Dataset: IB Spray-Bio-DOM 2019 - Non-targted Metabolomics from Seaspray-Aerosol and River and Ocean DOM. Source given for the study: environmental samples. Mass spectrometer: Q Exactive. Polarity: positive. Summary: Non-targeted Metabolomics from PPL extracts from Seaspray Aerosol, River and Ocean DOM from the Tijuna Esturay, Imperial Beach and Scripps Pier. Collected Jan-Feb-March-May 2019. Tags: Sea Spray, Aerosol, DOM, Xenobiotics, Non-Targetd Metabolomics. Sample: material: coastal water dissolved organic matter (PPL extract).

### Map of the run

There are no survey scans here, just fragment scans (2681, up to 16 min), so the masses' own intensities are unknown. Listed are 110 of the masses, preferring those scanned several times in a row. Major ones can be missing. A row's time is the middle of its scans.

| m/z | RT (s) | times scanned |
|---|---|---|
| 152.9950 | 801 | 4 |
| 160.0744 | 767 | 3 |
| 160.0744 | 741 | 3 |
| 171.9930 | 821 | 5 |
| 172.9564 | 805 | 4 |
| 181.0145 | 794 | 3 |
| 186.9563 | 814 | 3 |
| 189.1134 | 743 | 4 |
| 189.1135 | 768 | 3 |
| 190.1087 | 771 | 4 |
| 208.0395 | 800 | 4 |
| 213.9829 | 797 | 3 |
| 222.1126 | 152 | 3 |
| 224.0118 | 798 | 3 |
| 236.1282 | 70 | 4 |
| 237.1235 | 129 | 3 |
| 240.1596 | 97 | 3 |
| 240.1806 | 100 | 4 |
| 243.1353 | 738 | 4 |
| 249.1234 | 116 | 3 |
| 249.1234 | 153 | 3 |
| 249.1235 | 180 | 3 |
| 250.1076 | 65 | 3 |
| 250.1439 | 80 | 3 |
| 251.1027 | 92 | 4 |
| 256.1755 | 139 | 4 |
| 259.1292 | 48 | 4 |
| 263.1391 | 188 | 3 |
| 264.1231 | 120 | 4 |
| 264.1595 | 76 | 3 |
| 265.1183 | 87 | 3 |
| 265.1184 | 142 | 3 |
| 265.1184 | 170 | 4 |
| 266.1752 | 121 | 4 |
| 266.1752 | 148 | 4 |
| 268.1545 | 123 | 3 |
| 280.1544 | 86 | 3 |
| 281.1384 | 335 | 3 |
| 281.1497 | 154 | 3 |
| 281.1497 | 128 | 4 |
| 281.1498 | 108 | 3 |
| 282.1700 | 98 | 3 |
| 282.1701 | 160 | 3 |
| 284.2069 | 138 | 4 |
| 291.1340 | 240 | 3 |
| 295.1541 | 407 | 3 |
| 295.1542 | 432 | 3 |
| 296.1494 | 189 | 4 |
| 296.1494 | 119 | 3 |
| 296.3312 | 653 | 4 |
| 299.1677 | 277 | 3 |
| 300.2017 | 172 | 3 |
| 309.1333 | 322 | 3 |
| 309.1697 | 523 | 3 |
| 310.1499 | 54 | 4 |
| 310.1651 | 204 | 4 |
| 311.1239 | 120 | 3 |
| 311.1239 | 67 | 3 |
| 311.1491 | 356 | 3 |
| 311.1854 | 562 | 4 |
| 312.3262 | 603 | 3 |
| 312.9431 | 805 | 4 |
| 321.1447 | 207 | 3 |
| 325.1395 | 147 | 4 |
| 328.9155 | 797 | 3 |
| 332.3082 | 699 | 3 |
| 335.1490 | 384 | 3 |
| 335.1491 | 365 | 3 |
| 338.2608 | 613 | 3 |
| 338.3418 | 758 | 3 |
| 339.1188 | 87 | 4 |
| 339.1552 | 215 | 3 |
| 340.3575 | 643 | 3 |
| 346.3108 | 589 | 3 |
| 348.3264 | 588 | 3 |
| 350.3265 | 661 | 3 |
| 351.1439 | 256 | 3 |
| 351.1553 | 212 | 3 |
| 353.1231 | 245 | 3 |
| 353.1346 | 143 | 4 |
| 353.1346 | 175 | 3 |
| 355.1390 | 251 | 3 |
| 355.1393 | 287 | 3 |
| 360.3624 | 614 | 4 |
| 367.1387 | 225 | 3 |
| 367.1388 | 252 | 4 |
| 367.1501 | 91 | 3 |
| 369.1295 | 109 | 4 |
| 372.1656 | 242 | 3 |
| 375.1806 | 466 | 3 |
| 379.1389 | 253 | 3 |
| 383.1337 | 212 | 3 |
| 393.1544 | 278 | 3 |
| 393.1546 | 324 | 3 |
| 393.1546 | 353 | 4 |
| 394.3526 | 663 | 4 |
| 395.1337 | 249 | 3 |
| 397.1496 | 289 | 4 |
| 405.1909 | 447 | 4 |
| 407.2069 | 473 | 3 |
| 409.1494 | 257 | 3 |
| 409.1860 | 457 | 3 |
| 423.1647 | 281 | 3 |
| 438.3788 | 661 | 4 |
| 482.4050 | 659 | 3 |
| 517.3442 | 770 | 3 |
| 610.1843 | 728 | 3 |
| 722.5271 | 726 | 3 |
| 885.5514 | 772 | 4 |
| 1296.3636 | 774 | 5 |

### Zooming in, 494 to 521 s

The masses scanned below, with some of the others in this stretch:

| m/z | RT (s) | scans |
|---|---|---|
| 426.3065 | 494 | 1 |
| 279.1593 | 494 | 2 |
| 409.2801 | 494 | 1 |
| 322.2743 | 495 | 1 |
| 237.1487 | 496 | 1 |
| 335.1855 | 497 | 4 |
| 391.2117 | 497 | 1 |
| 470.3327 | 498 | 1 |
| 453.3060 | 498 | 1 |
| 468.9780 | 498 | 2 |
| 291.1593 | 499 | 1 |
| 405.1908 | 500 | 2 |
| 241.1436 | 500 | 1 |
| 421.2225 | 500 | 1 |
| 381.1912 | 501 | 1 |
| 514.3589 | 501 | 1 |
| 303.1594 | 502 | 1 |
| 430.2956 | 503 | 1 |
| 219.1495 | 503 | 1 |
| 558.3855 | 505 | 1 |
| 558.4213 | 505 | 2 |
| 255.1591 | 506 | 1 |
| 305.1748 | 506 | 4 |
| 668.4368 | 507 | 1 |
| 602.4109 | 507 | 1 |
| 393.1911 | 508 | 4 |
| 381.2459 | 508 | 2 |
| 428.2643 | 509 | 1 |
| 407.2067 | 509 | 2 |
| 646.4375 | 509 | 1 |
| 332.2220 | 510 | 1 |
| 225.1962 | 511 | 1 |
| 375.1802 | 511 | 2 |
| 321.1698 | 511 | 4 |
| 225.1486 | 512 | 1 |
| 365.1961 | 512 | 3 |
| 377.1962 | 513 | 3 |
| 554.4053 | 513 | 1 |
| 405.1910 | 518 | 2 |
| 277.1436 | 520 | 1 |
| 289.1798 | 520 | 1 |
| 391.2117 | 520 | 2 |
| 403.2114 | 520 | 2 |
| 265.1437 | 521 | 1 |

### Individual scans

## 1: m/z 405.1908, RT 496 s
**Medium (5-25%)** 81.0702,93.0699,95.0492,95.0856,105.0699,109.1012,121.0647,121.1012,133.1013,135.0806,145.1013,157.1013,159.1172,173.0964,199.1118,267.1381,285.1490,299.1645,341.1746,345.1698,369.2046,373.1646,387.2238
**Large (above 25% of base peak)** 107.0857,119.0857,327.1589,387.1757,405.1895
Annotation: C22H29O7+; most likely C22H28O7 as [M+H]+. No structure assigned. Confidence 0.87.
Annotated peaks: m/z 405.1895 precursor | m/z 373.1646 C21H25O6+ (loss of CH4O) | m/z 345.1698 C20H25O5+ (loss of C2H4O2) | m/z 341.1746 C21H25O4+ (loss of CH2O2 + H2O) | m/z 327.1589 C20H23O4+ (loss of C2H6O3) | m/z 299.1645 C19H23O3+ | m/z 285.1490 C18H21O3+ | m/z 267.1381 C18H19O2+ | m/z 199.1118 C14H15O+ | m/z 173.0964 C12H13O+ | m/z 159.1172 C12H15+ | m/z 157.1013 C12H13+ | m/z 135.0806 C9H11O+ | m/z 133.1013 C10H13+ | m/z 121.1012 C9H13+ | m/z 121.0647 C8H9O+ | m/z 119.0857 C9H11+ | m/z 109.1012 C8H13+ | m/z 107.0857 C8H11+ | m/z 105.0699 C8H9+ | m/z 95.0856 C7H11+ | m/z 95.0492 C6H7O+ | m/z 93.0699 C7H9+ | m/z 81.0702 C6H9+

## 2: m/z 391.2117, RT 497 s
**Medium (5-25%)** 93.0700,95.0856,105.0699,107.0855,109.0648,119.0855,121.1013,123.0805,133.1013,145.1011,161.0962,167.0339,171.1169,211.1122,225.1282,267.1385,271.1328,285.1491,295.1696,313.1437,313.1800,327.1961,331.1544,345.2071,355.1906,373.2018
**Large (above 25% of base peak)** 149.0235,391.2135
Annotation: Composition C22H31O6+; not identified further. Confidence 1.00.
Annotated peaks: m/z 391.2135 precursor | m/z 373.2018 C22H29O5+ (loss of H2O) | m/z 355.1906 C22H27O4+ (loss of 2 H2O) | m/z 345.2071 C21H29O4+ (loss of CH2O2) | m/z 331.1544 C19H23O5+ (loss of C3H8O) | m/z 327.1961 C21H27O3+ (loss of CH2O2 + H2O) | m/z 313.1800 C20H25O3+ (loss of C2H6O3) | m/z 313.1437 C19H21O4+ | m/z 295.1696 C20H23O2+ | m/z 285.1491 C18H21O3+ | m/z 271.1328 C17H19O3+ | m/z 225.1282 C16H17O+ | m/z 211.1122 C15H15O+ | m/z 171.1169 C13H15+ | m/z 167.0339 C8H7O4+ | m/z 161.0962 C11H13O+ | m/z 149.0235 C8H5O3+ | m/z 133.1013 C10H13+ | m/z 123.0805 C8H11O+ | m/z 121.1013 C9H13+ | m/z 119.0855 C9H11+ | m/z 109.0648 C7H9O+ | m/z 107.0855 C8H11+ | m/z 105.0699 C8H9+ | m/z 95.0856 C7H11+ | m/z 93.0700 C7H9+

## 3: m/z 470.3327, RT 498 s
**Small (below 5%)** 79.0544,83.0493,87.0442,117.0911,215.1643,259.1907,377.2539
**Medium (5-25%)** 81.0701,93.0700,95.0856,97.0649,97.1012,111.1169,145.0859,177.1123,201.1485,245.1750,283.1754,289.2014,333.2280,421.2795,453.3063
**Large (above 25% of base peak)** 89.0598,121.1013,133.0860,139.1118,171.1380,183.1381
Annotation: C22H48NO9+; most likely C22H44O9 as [M+NH4]+. No structure assigned. Confidence 1.00.
Annotated peaks: m/z 453.3063 C22H45O9+ (loss of NH3) | m/z 421.2795 C21H41O8+ | m/z 283.1754 C12H27O7+ | m/z 245.1750 C13H25O4+ | m/z 215.1643 C12H23O3+ | m/z 201.1485 C11H21O3+ | m/z 183.1381 C11H19O2+ | m/z 177.1123 C8H17O4+ | m/z 171.1380 C10H19O2+ | m/z 139.1118 C9H15O+ | m/z 133.0860 C6H13O3+ | m/z 121.1013 C9H13+ | m/z 111.1169 C8H15+ | m/z 97.1012 C7H13+ | m/z 97.0649 C6H9O+ | m/z 95.0856 C7H11+ | m/z 93.0700 C7H9+ | m/z 89.0598 C4H9O2+ | m/z 87.0442 C4H7O2+ | m/z 83.0493 C5H7O+ | m/z 81.0701 C6H9+

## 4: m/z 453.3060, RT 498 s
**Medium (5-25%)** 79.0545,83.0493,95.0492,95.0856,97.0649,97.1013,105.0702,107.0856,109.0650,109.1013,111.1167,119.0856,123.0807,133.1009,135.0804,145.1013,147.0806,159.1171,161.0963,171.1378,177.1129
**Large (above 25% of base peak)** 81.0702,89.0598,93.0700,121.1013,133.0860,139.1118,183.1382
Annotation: Appears at about the same time as scan 3, and the two masses fit one molecule, C22H44O9, as [M+NH4]+ there and [M+H]+ here. The ion is then C22H45O9+.
Annotated peaks: m/z 183.1382 C11H19O2+ | m/z 177.1129 C8H17O4+ | m/z 171.1378 C10H19O2+ | m/z 161.0963 C11H13O+ | m/z 159.1171 C12H15+ | m/z 147.0806 C10H11O+ | m/z 139.1118 C9H15O+ | m/z 135.0804 C9H11O+ | m/z 133.1009 C10H13+ | m/z 133.0860 C6H13O3+ | m/z 123.0807 C8H11O+ | m/z 121.1013 C9H13+ | m/z 119.0856 C9H11+ | m/z 111.1167 C8H15+ | m/z 109.1013 C8H13+ | m/z 109.0650 C7H9O+ | m/z 107.0856 C8H11+ | m/z 105.0702 C8H9+ | m/z 97.1013 C7H13+ | m/z 97.0649 C6H9O+ | m/z 95.0856 C7H11+ | m/z 95.0492 C6H7O+ | m/z 93.0700 C7H9+ | m/z 89.0598 C4H9O2+ | m/z 83.0493 C5H7O+ | m/z 81.0702 C6H9+ | m/z 79.0545 C6H7+

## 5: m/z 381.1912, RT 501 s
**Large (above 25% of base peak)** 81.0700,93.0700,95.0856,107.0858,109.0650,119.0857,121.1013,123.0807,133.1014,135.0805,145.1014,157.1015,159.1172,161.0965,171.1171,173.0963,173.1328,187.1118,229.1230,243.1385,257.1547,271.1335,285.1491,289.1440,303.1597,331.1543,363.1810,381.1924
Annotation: C20H29O7+; most likely C20H28O7 as [M+H]+. No structure assigned. Confidence 0.94.
Annotated peaks: m/z 381.1924 precursor | m/z 363.1810 C20H27O6+ (loss of H2O) | m/z 331.1543 C19H23O5+ | m/z 303.1597 C18H23O4+ (loss of C2H6O3) | m/z 289.1440 C17H21O4+ (loss of C3H8O3) | m/z 285.1491 C18H21O3+ | m/z 271.1335 C17H19O3+ | m/z 257.1547 C17H21O2+ | m/z 243.1385 C16H19O2+ | m/z 229.1230 C15H17O2+ | m/z 187.1118 C13H15O+ | m/z 173.1328 C13H17+ | m/z 173.0963 C12H13O+ | m/z 171.1171 C13H15+ | m/z 161.0965 C11H13O+ | m/z 159.1172 C12H15+ | m/z 157.1015 C12H13+ | m/z 135.0805 C9H11O+ | m/z 133.1014 C10H13+ | m/z 123.0807 C8H11O+ | m/z 121.1013 C9H13+ | m/z 119.0857 C9H11+ | m/z 109.0650 C7H9O+ | m/z 107.0858 C8H11+ | m/z 95.0856 C7H11+ | m/z 93.0700 C7H9+ | m/z 81.0700 C6H9+

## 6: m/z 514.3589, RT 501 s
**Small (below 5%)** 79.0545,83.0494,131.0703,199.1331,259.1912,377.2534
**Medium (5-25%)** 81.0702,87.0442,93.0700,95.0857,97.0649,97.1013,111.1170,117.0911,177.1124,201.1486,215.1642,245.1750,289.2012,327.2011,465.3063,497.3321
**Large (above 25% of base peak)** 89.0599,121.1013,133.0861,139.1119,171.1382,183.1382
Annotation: C24H52NO10+; most likely C24H48O10 as [M+NH4]+. No structure assigned. Confidence 1.00. Class: Fatty Acyls.
Annotated peaks: m/z 497.3321 C24H49O10+ (loss of NH3) | m/z 465.3063 C23H45O9+ | m/z 327.2011 C14H31O8+ | m/z 245.1750 C13H25O4+ | m/z 215.1642 C12H23O3+ | m/z 201.1486 C11H21O3+ | m/z 183.1382 C11H19O2+ | m/z 177.1124 C8H17O4+ | m/z 171.1382 C10H19O2+ | m/z 139.1119 C9H15O+ | m/z 133.0861 C6H13O3+ | m/z 121.1013 C9H13+ | m/z 117.0911 C6H13O2+ | m/z 111.1170 C8H15+ | m/z 97.1013 C7H13+ | m/z 97.0649 C6H9O+ | m/z 95.0857 C7H11+ | m/z 93.0700 C7H9+ | m/z 89.0599 C4H9O2+ | m/z 87.0442 C4H7O2+ | m/z 83.0494 C5H7O+ | m/z 81.0702 C6H9+ | m/z 79.0545 C6H7+
Candidates for C24H48O10 [M+NH4]+, with the chance of each: COC(=O)CCCCCCCCOCCOCCOCCOCCOCCOCCOCCO (in silico) 10% | not listed 90%

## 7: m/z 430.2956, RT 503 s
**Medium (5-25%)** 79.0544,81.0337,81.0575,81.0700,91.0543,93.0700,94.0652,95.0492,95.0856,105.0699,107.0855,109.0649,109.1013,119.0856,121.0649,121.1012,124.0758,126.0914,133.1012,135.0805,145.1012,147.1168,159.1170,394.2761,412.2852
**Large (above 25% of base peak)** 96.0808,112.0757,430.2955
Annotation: Composition C26H40NO4+; not identified further. Confidence 1.00.
Annotated peaks: m/z 430.2955 precursor | m/z 412.2852 C26H38NO3+ (loss of H2O) | m/z 159.1170 C12H15+ | m/z 147.1168 C11H15+ | m/z 135.0805 C9H11O+ | m/z 133.1012 C10H13+ | m/z 126.0914 C7H12NO+ | m/z 124.0758 C7H10NO+ | m/z 121.1012 C9H13+ | m/z 121.0649 C8H9O+ | m/z 119.0856 C9H11+ | m/z 112.0757 C6H10NO+ | m/z 109.1013 C8H13+ | m/z 109.0649 C7H9O+ | m/z 107.0855 C8H11+ | m/z 105.0699 C8H9+ | m/z 96.0808 C6H10N+ | m/z 95.0856 C7H11+ | m/z 95.0492 C6H7O+ | m/z 94.0652 C6H8N+ | m/z 93.0700 C7H9+ | m/z 91.0543 C7H7+ | m/z 81.0700 C6H9+ | m/z 81.0337 C5H5O+ | m/z 79.0544 C6H7+

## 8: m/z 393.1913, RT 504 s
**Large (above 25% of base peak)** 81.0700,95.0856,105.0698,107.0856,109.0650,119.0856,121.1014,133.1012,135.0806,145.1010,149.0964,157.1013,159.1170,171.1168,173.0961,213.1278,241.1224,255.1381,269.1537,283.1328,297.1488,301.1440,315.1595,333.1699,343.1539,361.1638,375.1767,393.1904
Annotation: C21H29O7+; most likely C21H28O7 as [M+H]+. No structure assigned. Confidence 0.88.
Annotated peaks: m/z 393.1904 precursor | m/z 361.1638 C20H25O6+ (loss of CH4O) | m/z 343.1539 C20H23O5+ | m/z 333.1699 C19H25O5+ (loss of C2H4O2) | m/z 315.1595 C19H23O4+ (loss of C2H6O3) | m/z 301.1440 C18H21O4+ (loss of C3H8O3) | m/z 297.1488 C19H21O3+ | m/z 283.1328 C18H19O3+ | m/z 269.1537 C18H21O2+ | m/z 255.1381 C17H19O2+ | m/z 241.1224 C16H17O2+ | m/z 213.1278 C15H17O+ | m/z 173.0961 C12H13O+ | m/z 171.1168 C13H15+ | m/z 159.1170 C12H15+ | m/z 157.1013 C12H13+ | m/z 149.0964 C10H13O+ | m/z 135.0806 C9H11O+ | m/z 133.1012 C10H13+ | m/z 121.1014 C9H13+ | m/z 119.0856 C9H11+ | m/z 109.0650 C7H9O+ | m/z 107.0856 C8H11+ | m/z 105.0698 C8H9+ | m/z 95.0856 C7H11+ | m/z 81.0700 C6H9+

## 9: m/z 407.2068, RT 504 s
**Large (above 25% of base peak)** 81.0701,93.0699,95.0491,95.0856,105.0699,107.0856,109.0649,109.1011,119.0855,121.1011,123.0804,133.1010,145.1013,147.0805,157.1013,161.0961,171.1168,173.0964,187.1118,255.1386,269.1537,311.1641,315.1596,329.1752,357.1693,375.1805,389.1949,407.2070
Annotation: C22H31O7+; most likely C22H30O7 as [M+H]+. No structure assigned. A better scan would help confirm this. Confidence 0.81.
Annotated peaks: m/z 407.2070 precursor | m/z 375.1805 C21H27O6+ (loss of CH4O) | m/z 357.1693 C21H25O5+ | m/z 329.1752 C20H25O4+ (loss of C2H6O3) | m/z 315.1596 C19H23O4+ (loss of C3H8O3) | m/z 311.1641 C20H23O3+ | m/z 269.1537 C18H21O2+ | m/z 255.1386 C17H19O2+ | m/z 187.1118 C13H15O+ | m/z 173.0964 C12H13O+ | m/z 171.1168 C13H15+ | m/z 161.0961 C11H13O+ | m/z 157.1013 C12H13+ | m/z 147.0805 C10H11O+ | m/z 133.1010 C10H13+ | m/z 123.0804 C8H11O+ | m/z 121.1011 C9H13+ | m/z 119.0855 C9H11+ | m/z 109.1011 C8H13+ | m/z 109.0649 C7H9O+ | m/z 107.0856 C8H11+ | m/z 105.0699 C8H9+ | m/z 95.0856 C7H11+ | m/z 95.0491 C6H7O+ | m/z 93.0699 C7H9+ | m/z 81.0701 C6H9+

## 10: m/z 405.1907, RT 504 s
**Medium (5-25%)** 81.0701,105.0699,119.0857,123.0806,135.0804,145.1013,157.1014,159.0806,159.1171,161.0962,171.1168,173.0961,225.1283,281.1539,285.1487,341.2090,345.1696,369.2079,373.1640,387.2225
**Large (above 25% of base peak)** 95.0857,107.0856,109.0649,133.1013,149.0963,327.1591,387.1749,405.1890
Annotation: Composition C22H29O7+; not identified further. Confidence 1.00.
Annotated peaks: m/z 405.1890 precursor | m/z 373.1640 C21H25O6+ (loss of CH4O) | m/z 345.1696 C20H25O5+ (loss of C2H4O2) | m/z 327.1591 C20H23O4+ (loss of C2H6O3) | m/z 285.1487 C18H21O3+ | m/z 281.1539 C19H21O2+ | m/z 225.1283 C16H17O+ | m/z 173.0961 C12H13O+ | m/z 171.1168 C13H15+ | m/z 161.0962 C11H13O+ | m/z 159.1171 C12H15+ | m/z 159.0806 C11H11O+ | m/z 157.1014 C12H13+ | m/z 149.0963 C10H13O+ | m/z 135.0804 C9H11O+ | m/z 133.1013 C10H13+ | m/z 123.0806 C8H11O+ | m/z 119.0857 C9H11+ | m/z 109.0649 C7H9O+ | m/z 107.0856 C8H11+ | m/z 105.0699 C8H9+ | m/z 95.0857 C7H11+ | m/z 81.0701 C6H9+

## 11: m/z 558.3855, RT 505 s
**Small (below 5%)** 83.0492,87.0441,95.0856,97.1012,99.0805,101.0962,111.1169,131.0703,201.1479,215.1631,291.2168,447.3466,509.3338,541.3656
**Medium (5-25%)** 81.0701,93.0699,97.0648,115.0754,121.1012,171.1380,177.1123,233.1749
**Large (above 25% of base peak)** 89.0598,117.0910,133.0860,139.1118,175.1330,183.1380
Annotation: C26H56NO11+; most likely C26H52O11 as [M+NH4]+. No structure assigned. Confidence 0.95.
Annotated peaks: m/z 233.1749 C12H25O4+ | m/z 183.1380 C11H19O2+ | m/z 177.1123 C8H17O4+ | m/z 175.1330 C9H19O3+ | m/z 171.1380 C10H19O2+ | m/z 139.1118 C9H15O+ | m/z 133.0860 C6H13O3+ | m/z 121.1012 C9H13+ | m/z 117.0910 C6H13O2+ | m/z 115.0754 C6H11O2+ | m/z 111.1169 C8H15+ | m/z 99.0805 C6H11O+ | m/z 97.0648 C6H9O+ | m/z 95.0856 C7H11+ | m/z 93.0699 C7H9+ | m/z 89.0598 C4H9O2+ | m/z 87.0441 C4H7O2+ | m/z 81.0701 C6H9+

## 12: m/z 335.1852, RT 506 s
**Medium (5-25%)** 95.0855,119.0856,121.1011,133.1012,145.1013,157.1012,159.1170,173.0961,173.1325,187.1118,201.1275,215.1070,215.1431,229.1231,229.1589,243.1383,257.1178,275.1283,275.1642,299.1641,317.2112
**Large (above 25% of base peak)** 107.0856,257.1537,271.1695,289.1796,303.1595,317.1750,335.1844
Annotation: Composition C19H27O5+; not identified further. Confidence 1.00.
Annotated peaks: m/z 335.1844 precursor | m/z 317.1750 C19H25O4+ (loss of H2O) | m/z 303.1595 C18H23O4+ (loss of CH4O) | m/z 299.1641 C19H23O3+ (loss of 2 H2O) | m/z 289.1796 C18H25O3+ (loss of CH2O2) | m/z 275.1642 C17H23O3+ (loss of C2H4O2) | m/z 275.1283 C16H19O4+ (loss of C3H8O) | m/z 271.1695 C18H23O2+ (loss of CH2O2 + H2O) | m/z 257.1537 C17H21O2+ (loss of C2H6O3) | m/z 257.1178 C16H17O3+ | m/z 243.1383 C16H19O2+ (loss of C3H8O3) | m/z 229.1589 C16H21O+ | m/z 229.1231 C15H17O2+ | m/z 215.1431 C15H19O+ | m/z 215.1070 C14H15O2+ | m/z 201.1275 C14H17O+ | m/z 187.1118 C13H15O+ | m/z 173.1325 C13H17+ | m/z 173.0961 C12H13O+ | m/z 159.1170 C12H15+ | m/z 157.1012 C12H13+ | m/z 133.1012 C10H13+ | m/z 121.1011 C9H13+ | m/z 119.0856 C9H11+ | m/z 107.0856 C8H11+ | m/z 95.0855 C7H11+

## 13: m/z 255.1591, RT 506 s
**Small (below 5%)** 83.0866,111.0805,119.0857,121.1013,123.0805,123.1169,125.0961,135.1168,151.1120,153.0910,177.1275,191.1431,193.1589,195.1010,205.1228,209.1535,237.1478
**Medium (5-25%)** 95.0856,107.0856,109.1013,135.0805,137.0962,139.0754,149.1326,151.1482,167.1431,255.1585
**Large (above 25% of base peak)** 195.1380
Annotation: Composition C14H23O4+; not identified further. Confidence 0.99.
Annotated peaks: m/z 255.1585 precursor | m/z 195.1380 C12H19O2+ (loss of C2H4O2) | m/z 191.1431 C13H19O+ (loss of CH2O2 + H2O) | m/z 177.1275 C12H17O+ (loss of C2H6O3) | m/z 167.1431 C11H19O+ (loss of C3H4O3) | m/z 151.1482 C11H19+ | m/z 149.1326 C11H17+ | m/z 139.0754 C8H11O2+ | m/z 137.0962 C9H13O+ | m/z 135.1168 C10H15+ | m/z 135.0805 C9H11O+ | m/z 125.0961 C8H13O+ | m/z 109.1013 C8H13+ | m/z 107.0856 C8H11+ | m/z 95.0856 C7H11+

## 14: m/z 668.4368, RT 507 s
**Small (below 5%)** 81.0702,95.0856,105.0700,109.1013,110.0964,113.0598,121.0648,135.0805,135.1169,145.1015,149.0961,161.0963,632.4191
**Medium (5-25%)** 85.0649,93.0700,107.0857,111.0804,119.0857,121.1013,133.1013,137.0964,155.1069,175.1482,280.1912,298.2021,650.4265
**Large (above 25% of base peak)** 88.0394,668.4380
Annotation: Composition C36H62NO10+; not identified further. Confidence 0.99.
Annotated peaks: m/z 668.4380 precursor | m/z 650.4265 C36H60NO9+ (loss of H2O) | m/z 298.2021 C16H28NO4+ | m/z 280.1912 C16H26NO3+ | m/z 175.1482 C13H19+ | m/z 161.0963 C11H13O+ | m/z 155.1069 C9H15O2+ | m/z 149.0961 C10H13O+ | m/z 137.0964 C9H13O+ | m/z 135.1169 C10H15+ | m/z 135.0805 C9H11O+ | m/z 133.1013 C10H13+ | m/z 121.1013 C9H13+ | m/z 121.0648 C8H9O+ | m/z 119.0857 C9H11+ | m/z 113.0598 C6H9O2+ | m/z 111.0804 C7H11O+ | m/z 110.0964 C7H12N+ | m/z 109.1013 C8H13+ | m/z 107.0857 C8H11+ | m/z 105.0700 C8H9+ | m/z 95.0856 C7H11+ | m/z 93.0700 C7H9+ | m/z 88.0394 C3H6NO2+ | m/z 85.0649 C5H9O+ | m/z 81.0702 C6H9+

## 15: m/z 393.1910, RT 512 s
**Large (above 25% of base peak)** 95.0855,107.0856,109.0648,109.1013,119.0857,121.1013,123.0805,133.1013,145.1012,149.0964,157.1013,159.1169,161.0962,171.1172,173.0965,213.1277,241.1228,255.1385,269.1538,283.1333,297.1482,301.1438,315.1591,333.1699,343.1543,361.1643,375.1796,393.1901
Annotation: C21H29O7+; most likely C21H28O7 as [M+H]+. No structure assigned. Confidence 0.86.
Annotated peaks: m/z 393.1901 precursor | m/z 375.1796 C21H27O6+ (loss of H2O) | m/z 361.1643 C20H25O6+ (loss of CH4O) | m/z 343.1543 C20H23O5+ | m/z 333.1699 C19H25O5+ (loss of C2H4O2) | m/z 315.1591 C19H23O4+ (loss of C2H6O3) | m/z 301.1438 C18H21O4+ (loss of C3H8O3) | m/z 297.1482 C19H21O3+ | m/z 283.1333 C18H19O3+ | m/z 269.1538 C18H21O2+ | m/z 255.1385 C17H19O2+ | m/z 241.1228 C16H17O2+ | m/z 213.1277 C15H17O+ | m/z 173.0965 C12H13O+ | m/z 171.1172 C13H15+ | m/z 161.0962 C11H13O+ | m/z 159.1169 C12H15+ | m/z 157.1013 C12H13+ | m/z 149.0964 C10H13O+ | m/z 133.1013 C10H13+ | m/z 123.0805 C8H11O+ | m/z 121.1013 C9H13+ | m/z 119.0857 C9H11+ | m/z 109.1013 C8H13+ | m/z 109.0648 C7H9O+ | m/z 107.0856 C8H11+ | m/z 95.0855 C7H11+

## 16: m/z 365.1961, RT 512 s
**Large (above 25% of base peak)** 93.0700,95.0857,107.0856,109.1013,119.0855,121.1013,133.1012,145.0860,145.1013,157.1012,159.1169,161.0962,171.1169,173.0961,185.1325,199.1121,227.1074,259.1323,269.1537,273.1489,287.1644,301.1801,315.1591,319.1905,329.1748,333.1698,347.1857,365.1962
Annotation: C20H29O6+; most likely C20H28O6 as [M+H]+. No structure assigned. Confidence 0.93.
Annotated peaks: m/z 365.1962 precursor | m/z 347.1857 C20H27O5+ (loss of H2O) | m/z 333.1698 C19H25O5+ (loss of CH4O) | m/z 329.1748 C20H25O4+ (loss of 2 H2O) | m/z 319.1905 C19H27O4+ (loss of CH2O2) | m/z 315.1591 C19H23O4+ | m/z 301.1801 C19H25O3+ (loss of CH2O2 + H2O) | m/z 287.1644 C18H23O3+ (loss of C2H6O3) | m/z 273.1489 C17H21O3+ (loss of C3H8O3) | m/z 269.1537 C18H21O2+ | m/z 259.1323 C16H19O3+ | m/z 199.1121 C14H15O+ | m/z 185.1325 C14H17+ | m/z 173.0961 C12H13O+ | m/z 171.1169 C13H15+ | m/z 161.0962 C11H13O+ | m/z 159.1169 C12H15+ | m/z 157.1012 C12H13+ | m/z 133.1012 C10H13+ | m/z 121.1013 C9H13+ | m/z 119.0855 C9H11+ | m/z 109.1013 C8H13+ | m/z 107.0856 C8H11+ | m/z 95.0857 C7H11+ | m/z 93.0700 C7H9+

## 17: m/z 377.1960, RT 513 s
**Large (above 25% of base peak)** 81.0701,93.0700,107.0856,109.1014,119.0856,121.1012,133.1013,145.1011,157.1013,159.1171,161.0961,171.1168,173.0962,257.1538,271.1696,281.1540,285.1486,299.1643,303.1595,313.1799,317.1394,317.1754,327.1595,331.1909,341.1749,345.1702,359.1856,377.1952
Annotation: Composition C21H29O6+; not identified further. Confidence 1.00.
Annotated peaks: m/z 377.1952 precursor | m/z 359.1856 C21H27O5+ (loss of H2O) | m/z 345.1702 C20H25O5+ (loss of CH4O) | m/z 341.1749 C21H25O4+ (loss of 2 H2O) | m/z 331.1909 C20H27O4+ (loss of CH2O2) | m/z 327.1595 C20H23O4+ | m/z 317.1754 C19H25O4+ (loss of C2H4O2) | m/z 317.1394 C18H21O5+ (loss of C3H8O) | m/z 313.1799 C20H25O3+ (loss of CH2O2 + H2O) | m/z 303.1595 C18H23O4+ (loss of C3H6O2) | m/z 299.1643 C19H23O3+ (loss of C2H6O3) | m/z 285.1486 C18H21O3+ (loss of C3H8O3) | m/z 281.1540 C19H21O2+ | m/z 271.1696 C18H23O2+ | m/z 257.1538 C17H21O2+ | m/z 173.0962 C12H13O+ | m/z 171.1168 C13H15+ | m/z 161.0961 C11H13O+ | m/z 159.1171 C12H15+ | m/z 157.1013 C12H13+ | m/z 133.1013 C10H13+ | m/z 121.1012 C9H13+ | m/z 119.0856 C9H11+ | m/z 109.1014 C8H13+ | m/z 107.0856 C8H11+ | m/z 93.0700 C7H9+ | m/z 81.0701 C6H9+
Candidates for C21H28O6 [M+H]+, with the chance of each: picrasin B, COC1=C(C)C2CC(=O)OC3CC4C(C)CC(O)C(=O)C4(C)C(C1=O)C32C 13% | not listed 87%

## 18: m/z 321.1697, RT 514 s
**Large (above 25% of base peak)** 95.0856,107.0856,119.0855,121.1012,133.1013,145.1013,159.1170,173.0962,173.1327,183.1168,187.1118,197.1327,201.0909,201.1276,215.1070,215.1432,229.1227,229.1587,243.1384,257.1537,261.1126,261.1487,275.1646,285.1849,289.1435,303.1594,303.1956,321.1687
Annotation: C18H25O5+; most likely C18H24O5 as [M+H]+. No structure assigned. Confidence 0.87.
Annotated peaks: m/z 321.1687 precursor | m/z 303.1594 C18H23O4+ (loss of H2O) | m/z 289.1435 C17H21O4+ (loss of CH4O) | m/z 275.1646 C17H23O3+ (loss of CH2O2) | m/z 261.1487 C16H21O3+ (loss of C2H4O2) | m/z 261.1126 C15H17O4+ (loss of C3H8O) | m/z 257.1537 C17H21O2+ (loss of CH2O2 + H2O) | m/z 243.1384 C16H19O2+ (loss of C2H6O3) | m/z 229.1587 C16H21O+ (loss of C2H4O4) | m/z 229.1227 C15H17O2+ (loss of C3H8O3) | m/z 215.1432 C15H19O+ | m/z 215.1070 C14H15O2+ | m/z 201.1276 C14H17O+ | m/z 201.0909 C13H13O2+ | m/z 197.1327 C15H17+ | m/z 187.1118 C13H15O+ | m/z 183.1168 C14H15+ | m/z 173.1327 C13H17+ | m/z 173.0962 C12H13O+ | m/z 159.1170 C12H15+ | m/z 133.1013 C10H13+ | m/z 121.1012 C9H13+ | m/z 119.0855 C9H11+ | m/z 107.0856 C8H11+ | m/z 95.0856 C7H11+

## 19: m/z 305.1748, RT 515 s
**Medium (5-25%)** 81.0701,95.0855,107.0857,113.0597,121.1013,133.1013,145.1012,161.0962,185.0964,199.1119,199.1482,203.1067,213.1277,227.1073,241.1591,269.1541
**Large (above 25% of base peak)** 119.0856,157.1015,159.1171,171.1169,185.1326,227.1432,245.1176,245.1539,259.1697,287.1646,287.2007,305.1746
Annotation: Composition C18H25O4+; not identified further. Confidence 1.00.
Annotated peaks: m/z 305.1746 precursor | m/z 287.1646 C18H23O3+ (loss of H2O) | m/z 269.1541 C18H21O2+ (loss of 2 H2O) | m/z 259.1697 C17H23O2+ (loss of CH2O2) | m/z 245.1539 C16H21O2+ (loss of C2H4O2) | m/z 245.1176 C15H17O3+ (loss of C3H8O) | m/z 241.1591 C17H21O+ (loss of CH2O2 + H2O) | m/z 227.1432 C16H19O+ (loss of C2H6O3) | m/z 227.1073 C15H15O2+ | m/z 213.1277 C15H17O+ (loss of C3H8O3) | m/z 203.1067 C13H15O2+ | m/z 199.1482 C15H19+ | m/z 199.1119 C14H15O+ | m/z 185.1326 C14H17+ | m/z 185.0964 C13H13O+ | m/z 171.1169 C13H15+ | m/z 161.0962 C11H13O+ | m/z 159.1171 C12H15+ | m/z 157.1015 C12H13+ | m/z 133.1013 C10H13+ | m/z 121.1013 C9H13+ | m/z 119.0856 C9H11+ | m/z 113.0597 C6H9O2+ | m/z 107.0857 C8H11+ | m/z 95.0855 C7H11+ | m/z 81.0701 C6H9+

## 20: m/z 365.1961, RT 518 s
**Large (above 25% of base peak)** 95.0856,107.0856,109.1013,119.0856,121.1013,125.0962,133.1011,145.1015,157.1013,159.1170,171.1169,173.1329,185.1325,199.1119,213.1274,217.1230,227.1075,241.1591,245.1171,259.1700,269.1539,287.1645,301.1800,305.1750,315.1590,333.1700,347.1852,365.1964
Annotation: C20H29O6+; most likely C20H28O6 as [M+H]+. No structure assigned. Confidence 0.94.
Annotated peaks: m/z 365.1964 precursor | m/z 347.1852 C20H27O5+ (loss of H2O) | m/z 333.1700 C19H25O5+ (loss of CH4O) | m/z 315.1590 C19H23O4+ | m/z 305.1750 C18H25O4+ (loss of C2H4O2) | m/z 301.1800 C19H25O3+ (loss of CH2O2 + H2O) | m/z 287.1645 C18H23O3+ (loss of C2H6O3) | m/z 269.1539 C18H21O2+ | m/z 259.1700 C17H23O2+ | m/z 245.1171 C15H17O3+ | m/z 241.1591 C17H21O+ | m/z 217.1230 C14H17O2+ | m/z 213.1274 C15H17O+ | m/z 199.1119 C14H15O+ | m/z 185.1325 C14H17+ | m/z 173.1329 C13H17+ | m/z 171.1169 C13H15+ | m/z 159.1170 C12H15+ | m/z 157.1013 C12H13+ | m/z 133.1011 C10H13+ | m/z 125.0962 C8H13O+ | m/z 121.1013 C9H13+ | m/z 119.0856 C9H11+ | m/z 109.1013 C8H13+ | m/z 107.0856 C8H11+ | m/z 95.0856 C7H11+

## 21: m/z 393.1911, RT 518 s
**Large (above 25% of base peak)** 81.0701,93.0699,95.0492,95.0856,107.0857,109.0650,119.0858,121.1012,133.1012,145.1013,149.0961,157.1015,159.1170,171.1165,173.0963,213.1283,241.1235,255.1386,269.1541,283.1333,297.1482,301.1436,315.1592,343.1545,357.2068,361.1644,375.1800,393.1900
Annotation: C21H29O7+; most likely C21H28O7 as [M+H]+. No structure assigned. Confidence 0.85.
Annotated peaks: m/z 393.1900 precursor | m/z 375.1800 C21H27O6+ (loss of H2O) | m/z 361.1644 C20H25O6+ (loss of CH4O) | m/z 343.1545 C20H23O5+ | m/z 315.1592 C19H23O4+ (loss of C2H6O3) | m/z 301.1436 C18H21O4+ (loss of C3H8O3) | m/z 297.1482 C19H21O3+ | m/z 283.1333 C18H19O3+ | m/z 269.1541 C18H21O2+ | m/z 255.1386 C17H19O2+ | m/z 213.1283 C15H17O+ | m/z 173.0963 C12H13O+ | m/z 171.1165 C13H15+ | m/z 159.1170 C12H15+ | m/z 157.1015 C12H13+ | m/z 149.0961 C10H13O+ | m/z 133.1012 C10H13+ | m/z 121.1012 C9H13+ | m/z 119.0858 C9H11+ | m/z 109.0650 C7H9O+ | m/z 107.0857 C8H11+ | m/z 95.0856 C7H11+ | m/z 95.0492 C6H7O+ | m/z 93.0699 C7H9+ | m/z 81.0701 C6H9+

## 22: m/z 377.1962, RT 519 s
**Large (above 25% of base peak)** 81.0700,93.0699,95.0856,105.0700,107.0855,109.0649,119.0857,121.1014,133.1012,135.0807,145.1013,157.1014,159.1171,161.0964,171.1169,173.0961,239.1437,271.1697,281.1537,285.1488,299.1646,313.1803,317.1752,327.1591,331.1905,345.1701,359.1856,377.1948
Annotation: Composition C21H29O6+; not identified further. Confidence 1.00. Class: Prenol lipids.
Annotated peaks: m/z 377.1948 precursor | m/z 359.1856 C21H27O5+ (loss of H2O) | m/z 345.1701 C20H25O5+ (loss of CH4O) | m/z 331.1905 C20H27O4+ (loss of CH2O2) | m/z 327.1591 C20H23O4+ | m/z 317.1752 C19H25O4+ (loss of C2H4O2) | m/z 313.1803 C20H25O3+ (loss of CH2O2 + H2O) | m/z 299.1646 C19H23O3+ (loss of C2H6O3) | m/z 285.1488 C18H21O3+ (loss of C3H8O3) | m/z 281.1537 C19H21O2+ | m/z 271.1697 C18H23O2+ | m/z 239.1437 C17H19O+ | m/z 173.0961 C12H13O+ | m/z 171.1169 C13H15+ | m/z 161.0964 C11H13O+ | m/z 159.1171 C12H15+ | m/z 157.1014 C12H13+ | m/z 135.0807 C9H11O+ | m/z 133.1012 C10H13+ | m/z 121.1014 C9H13+ | m/z 119.0857 C9H11+ | m/z 109.0649 C7H9O+ | m/z 107.0855 C8H11+ | m/z 105.0700 C8H9+ | m/z 95.0856 C7H11+ | m/z 93.0699 C7H9+ | m/z 81.0700 C6H9+

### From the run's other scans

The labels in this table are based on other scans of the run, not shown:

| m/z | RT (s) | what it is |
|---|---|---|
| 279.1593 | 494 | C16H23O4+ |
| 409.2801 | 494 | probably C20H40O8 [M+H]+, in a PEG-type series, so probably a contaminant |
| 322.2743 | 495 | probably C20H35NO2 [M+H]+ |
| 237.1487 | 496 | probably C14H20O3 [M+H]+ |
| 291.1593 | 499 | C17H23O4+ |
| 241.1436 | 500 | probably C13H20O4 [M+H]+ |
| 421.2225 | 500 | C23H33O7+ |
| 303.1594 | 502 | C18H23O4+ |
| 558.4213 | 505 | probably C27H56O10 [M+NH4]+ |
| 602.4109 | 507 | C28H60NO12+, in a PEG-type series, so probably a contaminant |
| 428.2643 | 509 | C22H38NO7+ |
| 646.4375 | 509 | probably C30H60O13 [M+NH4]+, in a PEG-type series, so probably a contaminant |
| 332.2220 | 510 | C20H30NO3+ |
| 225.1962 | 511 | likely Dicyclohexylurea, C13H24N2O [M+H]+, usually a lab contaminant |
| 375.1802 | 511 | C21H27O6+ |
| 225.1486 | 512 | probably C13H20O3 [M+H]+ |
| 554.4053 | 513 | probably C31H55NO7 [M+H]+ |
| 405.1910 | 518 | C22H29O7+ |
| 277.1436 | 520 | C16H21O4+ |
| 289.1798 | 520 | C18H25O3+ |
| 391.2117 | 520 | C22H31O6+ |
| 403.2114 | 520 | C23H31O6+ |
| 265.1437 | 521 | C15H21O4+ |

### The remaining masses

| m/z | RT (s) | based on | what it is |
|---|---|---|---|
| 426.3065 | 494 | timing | probably [M+NH4]+ of the molecule that gives 409.2801 (C20H40O8), in a PEG-type series, so probably a contaminant |
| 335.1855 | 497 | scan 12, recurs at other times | C19H27O5+ (perhaps background, or a peak's tail) |
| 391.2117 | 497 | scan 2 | C22H31O6+ |
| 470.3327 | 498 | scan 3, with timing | probably [M+NH4]+ of the molecule that gives 453.3060 (C22H44O9), in a PEG-type series, so probably a contaminant |
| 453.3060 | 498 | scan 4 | probably C22H44O9 [M+H]+, in a PEG-type series, so probably a contaminant |
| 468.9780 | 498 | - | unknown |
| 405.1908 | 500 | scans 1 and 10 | probably C22H28O7 [M+H]+ |
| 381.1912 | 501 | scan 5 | probably C20H28O7 [M+H]+ |
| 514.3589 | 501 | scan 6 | probably C24H48O10 [M+NH4]+, in a PEG-type series, so probably a contaminant |
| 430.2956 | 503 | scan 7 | C26H40NO4+ |
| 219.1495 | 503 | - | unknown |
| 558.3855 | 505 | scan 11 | probably C26H52O11 [M+NH4]+, in a PEG-type series, so probably a contaminant |
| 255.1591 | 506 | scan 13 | C14H23O4+ |
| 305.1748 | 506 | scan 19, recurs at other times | C18H25O4+ (perhaps background, or a peak's tail) |
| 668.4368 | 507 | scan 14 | C36H62NO10+ |
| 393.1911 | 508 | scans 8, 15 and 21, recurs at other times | probably C21H28O7 [M+H]+ (perhaps background, or a peak's tail) |
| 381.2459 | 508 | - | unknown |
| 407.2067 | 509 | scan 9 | probably C22H30O7 [M+H]+ |
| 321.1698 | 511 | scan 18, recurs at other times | probably C18H24O5 [M+H]+ (perhaps background, or a peak's tail) |
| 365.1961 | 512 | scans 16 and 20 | probably C20H28O6 [M+H]+ |
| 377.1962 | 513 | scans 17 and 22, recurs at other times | C21H29O6+ (perhaps background, or a peak's tail) |

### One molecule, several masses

- At 494 s, 2 masses probably come from one molecule, C20H40O8, in a PEG-type series, so probably a contaminant: 409.2801 [M+H]+ and 426.3065 [M+NH4]+.
- At 498 s, 2 masses probably come from one molecule, C22H44O9, in a PEG-type series, so probably a contaminant: 453.3060 [M+H]+ and 470.3327 [M+NH4]+.